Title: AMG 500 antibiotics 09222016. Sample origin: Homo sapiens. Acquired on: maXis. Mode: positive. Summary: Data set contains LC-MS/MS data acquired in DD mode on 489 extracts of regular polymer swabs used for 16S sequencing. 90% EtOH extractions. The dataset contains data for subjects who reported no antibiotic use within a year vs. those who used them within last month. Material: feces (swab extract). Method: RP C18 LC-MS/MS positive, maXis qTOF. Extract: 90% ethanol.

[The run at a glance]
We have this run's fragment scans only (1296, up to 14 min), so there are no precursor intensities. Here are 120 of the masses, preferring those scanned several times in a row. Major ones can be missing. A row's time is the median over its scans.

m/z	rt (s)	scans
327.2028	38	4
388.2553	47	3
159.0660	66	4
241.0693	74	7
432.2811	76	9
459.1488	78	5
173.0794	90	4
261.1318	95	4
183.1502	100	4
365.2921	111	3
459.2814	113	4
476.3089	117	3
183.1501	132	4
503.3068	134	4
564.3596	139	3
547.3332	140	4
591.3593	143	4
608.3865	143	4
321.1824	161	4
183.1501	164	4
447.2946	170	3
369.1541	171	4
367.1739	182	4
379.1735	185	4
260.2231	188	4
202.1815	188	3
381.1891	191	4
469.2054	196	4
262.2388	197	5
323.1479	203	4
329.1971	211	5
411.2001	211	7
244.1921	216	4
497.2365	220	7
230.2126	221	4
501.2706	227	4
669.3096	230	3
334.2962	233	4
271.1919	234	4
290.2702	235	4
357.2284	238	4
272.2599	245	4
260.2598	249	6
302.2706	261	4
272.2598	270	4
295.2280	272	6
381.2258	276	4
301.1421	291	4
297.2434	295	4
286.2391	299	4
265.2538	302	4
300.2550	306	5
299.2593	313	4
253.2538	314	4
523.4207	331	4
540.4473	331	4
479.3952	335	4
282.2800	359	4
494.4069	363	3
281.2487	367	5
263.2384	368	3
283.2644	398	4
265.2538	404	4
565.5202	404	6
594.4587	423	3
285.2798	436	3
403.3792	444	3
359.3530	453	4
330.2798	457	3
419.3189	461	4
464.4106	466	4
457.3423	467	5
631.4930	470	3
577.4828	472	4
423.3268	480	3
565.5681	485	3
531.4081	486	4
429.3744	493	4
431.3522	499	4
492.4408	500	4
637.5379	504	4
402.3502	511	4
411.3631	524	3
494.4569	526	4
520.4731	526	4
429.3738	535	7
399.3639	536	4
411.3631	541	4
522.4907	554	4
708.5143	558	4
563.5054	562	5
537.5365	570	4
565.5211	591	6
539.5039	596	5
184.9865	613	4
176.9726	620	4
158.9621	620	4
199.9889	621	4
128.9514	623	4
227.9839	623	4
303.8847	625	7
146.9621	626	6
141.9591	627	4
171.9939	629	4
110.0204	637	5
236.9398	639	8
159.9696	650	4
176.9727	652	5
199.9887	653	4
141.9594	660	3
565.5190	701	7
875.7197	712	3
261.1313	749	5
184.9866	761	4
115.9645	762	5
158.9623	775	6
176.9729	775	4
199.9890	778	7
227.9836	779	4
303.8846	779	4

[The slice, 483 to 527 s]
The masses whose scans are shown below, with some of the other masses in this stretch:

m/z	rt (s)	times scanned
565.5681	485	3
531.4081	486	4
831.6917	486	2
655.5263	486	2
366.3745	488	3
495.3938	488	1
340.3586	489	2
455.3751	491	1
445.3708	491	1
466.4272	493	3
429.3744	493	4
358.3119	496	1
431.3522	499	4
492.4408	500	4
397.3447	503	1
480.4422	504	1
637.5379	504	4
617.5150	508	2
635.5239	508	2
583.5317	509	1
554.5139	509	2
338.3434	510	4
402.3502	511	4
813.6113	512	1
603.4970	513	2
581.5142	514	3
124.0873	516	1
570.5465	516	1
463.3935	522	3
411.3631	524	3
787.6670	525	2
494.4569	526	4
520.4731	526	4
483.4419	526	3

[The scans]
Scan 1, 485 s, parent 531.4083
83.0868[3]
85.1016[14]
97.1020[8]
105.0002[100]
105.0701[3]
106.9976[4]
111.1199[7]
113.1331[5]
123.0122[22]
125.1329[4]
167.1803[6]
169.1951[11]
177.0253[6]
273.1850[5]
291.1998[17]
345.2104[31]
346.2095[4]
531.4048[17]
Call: [M+H]+ of C30H58O5S; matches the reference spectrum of CCCCCCCCCCCCOC(=O)CCSCCC(=O)OCCCCCCC(O)CCCCC. Chain isomers are possible.

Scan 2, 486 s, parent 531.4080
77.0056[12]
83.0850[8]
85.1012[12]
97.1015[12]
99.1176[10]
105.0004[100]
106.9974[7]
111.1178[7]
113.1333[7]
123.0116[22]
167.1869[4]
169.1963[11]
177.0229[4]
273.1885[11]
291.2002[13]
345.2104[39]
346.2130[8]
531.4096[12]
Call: C30H58O5S, [M+H]+: CCCCCCCCCCCCOC(=O)CCSCCC(=O)OCCCCCCC(O)CCCCC or an isomer (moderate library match). Chain isomers are possible.

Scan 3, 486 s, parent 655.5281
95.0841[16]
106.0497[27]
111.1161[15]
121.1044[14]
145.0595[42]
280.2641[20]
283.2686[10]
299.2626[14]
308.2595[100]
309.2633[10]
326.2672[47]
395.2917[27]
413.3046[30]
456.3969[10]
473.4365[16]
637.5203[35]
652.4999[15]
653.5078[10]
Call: Ion C37H71N2O7+, likely [M+H]+ of C37H70N2O7; structure open. Estimated probability 0.97.
Candidates for C37H70N2O7 [M+H]+, with the chance of each: CC(C)CCCCCCCCCCCC(=O)OC(CCCCCCCCCCCC(C)C)CC(=O)NCC(=O)NC(CO)C(=O)O (0.44) | NAGlySer 15:0/17:0, CCCCCCCCCCCCCCC(=O)OC(CCCCCCCC)CCCCCCCC(=O)NCC(=O)NC(CO)C(=O)O (0.19) | none of these (0.37)

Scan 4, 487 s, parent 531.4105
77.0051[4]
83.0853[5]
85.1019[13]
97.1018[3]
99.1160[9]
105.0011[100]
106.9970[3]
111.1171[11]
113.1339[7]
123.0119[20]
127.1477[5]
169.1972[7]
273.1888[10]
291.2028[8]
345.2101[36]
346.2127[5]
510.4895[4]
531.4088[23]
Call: Assigned ions: 345.2101 C18H33O4S+, 123.0119 C3H7O3S+, 105.0011 C3H5O2S+, 85.1019 C6H13+. Level 2: C30H58O5S | [M+H]+ | CCCCCCCCCCCCOC(=O)CCSCCC(=O)OCCCCCCC(O)CCCCC The spectrum does not place double bonds or branches.

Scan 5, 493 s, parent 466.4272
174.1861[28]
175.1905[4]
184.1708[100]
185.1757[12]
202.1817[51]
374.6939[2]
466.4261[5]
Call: Ion formula probably C29H56NO3+. Estimated probability 0.85.

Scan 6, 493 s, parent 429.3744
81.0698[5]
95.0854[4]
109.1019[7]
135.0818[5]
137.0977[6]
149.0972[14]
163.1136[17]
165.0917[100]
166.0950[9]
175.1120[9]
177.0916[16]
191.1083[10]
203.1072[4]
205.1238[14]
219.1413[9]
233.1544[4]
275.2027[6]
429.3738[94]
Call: The ion is C29H49O2+. Estimated probability 0.99.
Candidates, with the chance of each: Cc1c(C)c2c(c(C)c1O)C=CC(C)(CCCC(C)CCCC(C)CCCC(C)C)O2 as [M+H]+ (0.12) | Tocopherylquinone, CC1=C(C)C(=O)C(CCC(C)(O)CCCC(C)CCCC(C)CCCC(C)C)=C(C)C1=O as [M+H-H2O]+ (0.09) | Cc1c(C)c2c(c(C)c1O)CCC(C)(CCCC(C)CCCC(C)CCCC(C)(C)O)O2 as [M+H-H2O]+ (0.04) | 13-hydroxy-alpha-tocopherol, Cc1c(C)c2c(c(C)c1O)CCC(C)(CCCC(C)CCCC(C)CCCC(C)CO)O2 as [M+H-H2O]+ (0.03) | none of these (0.72)

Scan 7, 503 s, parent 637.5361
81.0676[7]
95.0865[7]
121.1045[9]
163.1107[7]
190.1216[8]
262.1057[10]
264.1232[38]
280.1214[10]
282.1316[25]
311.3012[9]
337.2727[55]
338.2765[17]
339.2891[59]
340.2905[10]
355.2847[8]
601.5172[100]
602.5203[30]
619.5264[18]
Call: Ion formula probably C39H73O6+. This scan alone may not settle the call. Estimated probability 0.80.

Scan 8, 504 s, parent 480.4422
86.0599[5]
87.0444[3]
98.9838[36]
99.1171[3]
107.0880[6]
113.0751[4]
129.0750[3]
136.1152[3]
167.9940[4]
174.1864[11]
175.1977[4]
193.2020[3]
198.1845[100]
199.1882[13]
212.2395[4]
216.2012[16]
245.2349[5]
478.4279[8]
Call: Probably Cer 30:2;O2, C30H57NO3, as [M+H]+. Estimated probability 0.75.

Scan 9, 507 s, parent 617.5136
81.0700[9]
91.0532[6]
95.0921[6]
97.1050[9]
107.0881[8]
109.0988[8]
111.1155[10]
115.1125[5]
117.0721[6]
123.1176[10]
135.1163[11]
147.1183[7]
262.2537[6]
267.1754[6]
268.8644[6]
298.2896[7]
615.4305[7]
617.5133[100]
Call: Ion formula probably C39H69O5+.

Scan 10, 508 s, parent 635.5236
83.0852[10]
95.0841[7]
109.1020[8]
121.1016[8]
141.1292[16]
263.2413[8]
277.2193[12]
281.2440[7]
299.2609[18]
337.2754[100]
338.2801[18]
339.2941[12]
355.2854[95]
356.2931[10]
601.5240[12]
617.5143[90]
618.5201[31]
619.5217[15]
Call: Ion formula probably C39H71O6+. This ion alone may not settle the call. Estimated probability 0.63.

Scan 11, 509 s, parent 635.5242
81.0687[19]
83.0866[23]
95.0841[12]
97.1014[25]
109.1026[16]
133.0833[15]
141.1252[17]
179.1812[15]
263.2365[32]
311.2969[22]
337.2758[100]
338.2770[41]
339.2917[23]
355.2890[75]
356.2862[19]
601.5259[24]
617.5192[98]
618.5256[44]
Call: Ion formula probably C39H71O6+. This ion alone may not settle the call. Estimated probability 0.67.

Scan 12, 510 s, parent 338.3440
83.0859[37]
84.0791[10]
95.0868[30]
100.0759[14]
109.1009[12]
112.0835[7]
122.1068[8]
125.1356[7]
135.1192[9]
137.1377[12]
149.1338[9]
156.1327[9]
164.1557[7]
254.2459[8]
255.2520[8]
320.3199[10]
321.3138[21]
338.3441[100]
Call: The ion is C22H44NO+. This scan alone may not settle the call.

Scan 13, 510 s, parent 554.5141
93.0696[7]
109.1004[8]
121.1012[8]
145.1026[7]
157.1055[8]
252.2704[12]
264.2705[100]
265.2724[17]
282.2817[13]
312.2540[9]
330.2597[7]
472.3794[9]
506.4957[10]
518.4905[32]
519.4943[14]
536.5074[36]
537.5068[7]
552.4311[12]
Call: Fragment formulas: 536.5074 C34H66NO3+, 264.2705 C18H34N+, 252.2704 C17H34N+. Ion C34H68NO4+, likely [M+H]+ of C34H67NO4; structure open. Estimated probability 1.00.

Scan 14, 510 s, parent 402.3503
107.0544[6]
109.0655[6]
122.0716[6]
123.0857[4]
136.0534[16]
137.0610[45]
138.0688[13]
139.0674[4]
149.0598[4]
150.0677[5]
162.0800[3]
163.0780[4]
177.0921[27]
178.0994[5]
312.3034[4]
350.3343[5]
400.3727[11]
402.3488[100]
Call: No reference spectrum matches. Formula: undetermined. Fragments with one fitting formula: 137.0610 C8H9O2+, 109.0655 C7H9O+.

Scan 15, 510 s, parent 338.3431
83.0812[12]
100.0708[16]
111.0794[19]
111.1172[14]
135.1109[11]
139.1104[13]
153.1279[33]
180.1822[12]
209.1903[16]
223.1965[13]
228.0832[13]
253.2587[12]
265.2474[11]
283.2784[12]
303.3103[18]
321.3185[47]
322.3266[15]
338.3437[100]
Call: Assigned product ions: 209.1903 C14H25O+, 153.1279 C10H17O+. Ion formula probably C22H44NO+.

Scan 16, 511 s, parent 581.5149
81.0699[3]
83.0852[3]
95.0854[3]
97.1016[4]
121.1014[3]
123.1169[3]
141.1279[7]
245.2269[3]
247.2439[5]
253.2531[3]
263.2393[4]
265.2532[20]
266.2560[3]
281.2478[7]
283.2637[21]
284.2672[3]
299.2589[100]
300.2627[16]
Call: Fragments: 299.2589 C18H35O3+, 283.2637 C18H35O2+, 265.2532 C18H33O+. Ion formula probably C36H69O5+. Estimated probability 0.54.

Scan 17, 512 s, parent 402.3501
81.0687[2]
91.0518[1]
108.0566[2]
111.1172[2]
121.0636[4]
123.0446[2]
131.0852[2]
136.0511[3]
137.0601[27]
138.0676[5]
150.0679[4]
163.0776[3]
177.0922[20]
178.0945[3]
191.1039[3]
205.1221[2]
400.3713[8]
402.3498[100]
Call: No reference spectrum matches. Formula: undetermined. Fragments with one fitting formula: 131.0852 C10H11+, 123.0446 C7H7O2+, 111.1172 C8H15+.

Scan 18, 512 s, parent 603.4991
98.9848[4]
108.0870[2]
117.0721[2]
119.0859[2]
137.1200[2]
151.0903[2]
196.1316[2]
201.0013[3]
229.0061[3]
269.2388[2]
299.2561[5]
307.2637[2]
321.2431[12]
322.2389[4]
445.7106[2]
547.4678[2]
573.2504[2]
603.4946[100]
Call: Ion formula probably C36H68NaO5+. This ion alone may not settle the call.

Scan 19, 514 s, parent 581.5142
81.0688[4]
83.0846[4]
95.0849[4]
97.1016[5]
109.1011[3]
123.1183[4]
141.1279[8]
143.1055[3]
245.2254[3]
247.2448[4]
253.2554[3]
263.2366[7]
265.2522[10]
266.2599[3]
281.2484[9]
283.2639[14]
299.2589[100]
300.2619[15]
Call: Ion formula probably C36H69O5+. Estimated probability 0.54.

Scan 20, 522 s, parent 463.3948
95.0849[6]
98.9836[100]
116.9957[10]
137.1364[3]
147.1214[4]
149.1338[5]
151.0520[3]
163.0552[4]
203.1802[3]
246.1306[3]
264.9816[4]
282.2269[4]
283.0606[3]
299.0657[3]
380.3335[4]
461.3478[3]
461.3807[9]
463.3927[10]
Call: Ion formula probably C26H56O4P+. Estimated probability 0.51.

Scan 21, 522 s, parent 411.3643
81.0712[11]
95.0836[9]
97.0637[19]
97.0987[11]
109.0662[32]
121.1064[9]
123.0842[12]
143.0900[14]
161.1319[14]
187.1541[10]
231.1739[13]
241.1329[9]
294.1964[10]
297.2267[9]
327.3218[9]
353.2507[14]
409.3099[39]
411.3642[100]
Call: Ion formula probably C29H47O+. This scan alone may not settle the call.

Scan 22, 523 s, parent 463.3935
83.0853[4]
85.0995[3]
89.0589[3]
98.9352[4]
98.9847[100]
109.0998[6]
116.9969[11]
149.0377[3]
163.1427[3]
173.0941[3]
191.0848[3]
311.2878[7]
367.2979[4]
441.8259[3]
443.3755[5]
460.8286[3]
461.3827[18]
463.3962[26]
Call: Ion formula probably C26H56O4P+. This scan alone may not settle the call. Estimated probability 0.72.

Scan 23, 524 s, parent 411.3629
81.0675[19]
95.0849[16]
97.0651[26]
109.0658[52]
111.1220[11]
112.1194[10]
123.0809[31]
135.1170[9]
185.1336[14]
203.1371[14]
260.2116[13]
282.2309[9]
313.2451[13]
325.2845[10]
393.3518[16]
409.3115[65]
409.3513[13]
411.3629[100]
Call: Assigned product ions: 123.0809 C8H11O+, 109.0658 C7H9O+, 97.0651 C6H9O+. Ion formula probably C29H47O+.

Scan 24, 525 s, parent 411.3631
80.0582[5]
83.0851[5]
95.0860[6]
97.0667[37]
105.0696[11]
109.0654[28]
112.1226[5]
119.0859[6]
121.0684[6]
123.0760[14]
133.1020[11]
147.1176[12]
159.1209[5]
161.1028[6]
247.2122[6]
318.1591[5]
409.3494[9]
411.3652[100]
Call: Ion formula probably C29H47O+.

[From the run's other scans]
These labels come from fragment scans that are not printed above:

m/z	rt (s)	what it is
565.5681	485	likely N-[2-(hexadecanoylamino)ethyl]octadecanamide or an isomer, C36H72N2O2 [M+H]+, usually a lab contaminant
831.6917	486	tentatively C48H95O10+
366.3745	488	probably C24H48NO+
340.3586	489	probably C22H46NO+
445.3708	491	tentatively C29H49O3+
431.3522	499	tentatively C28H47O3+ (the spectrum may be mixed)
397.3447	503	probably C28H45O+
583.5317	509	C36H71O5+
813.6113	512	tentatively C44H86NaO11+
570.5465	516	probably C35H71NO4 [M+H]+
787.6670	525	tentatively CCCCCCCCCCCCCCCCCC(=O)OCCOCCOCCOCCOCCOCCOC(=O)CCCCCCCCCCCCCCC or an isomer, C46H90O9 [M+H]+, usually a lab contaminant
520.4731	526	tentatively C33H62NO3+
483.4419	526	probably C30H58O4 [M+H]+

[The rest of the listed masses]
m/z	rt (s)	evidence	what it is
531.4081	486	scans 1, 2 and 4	putatively CCCCCCCCCCCCOC(=O)CCSCCC(=O)OCCCCCCC(O)CCCCC or an isomer, C30H58O5S [M+H]+, usually a lab contaminant
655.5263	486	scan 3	probably C37H70N2O7 [M+H]+
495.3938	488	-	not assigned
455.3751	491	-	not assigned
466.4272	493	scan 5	tentatively C29H56NO3+
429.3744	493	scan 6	C29H49O2+
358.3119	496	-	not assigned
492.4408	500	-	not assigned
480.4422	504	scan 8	likely Cer 30:2;O2, C30H57NO3 [M+H]+
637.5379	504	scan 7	tentatively C39H73O6+
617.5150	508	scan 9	tentatively C39H69O5+
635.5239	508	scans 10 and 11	tentatively C39H71O6+
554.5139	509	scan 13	probably C34H67NO4 [M+H]+
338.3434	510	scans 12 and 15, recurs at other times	probably C22H44NO+ (perhaps background, or a peak's tail)
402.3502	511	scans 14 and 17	not assigned
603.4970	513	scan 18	tentatively C36H68NaO5+
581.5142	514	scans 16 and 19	tentatively C36H69O5+
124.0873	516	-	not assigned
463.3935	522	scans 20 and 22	tentatively C26H56O4P+
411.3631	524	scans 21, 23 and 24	tentatively C29H47O+
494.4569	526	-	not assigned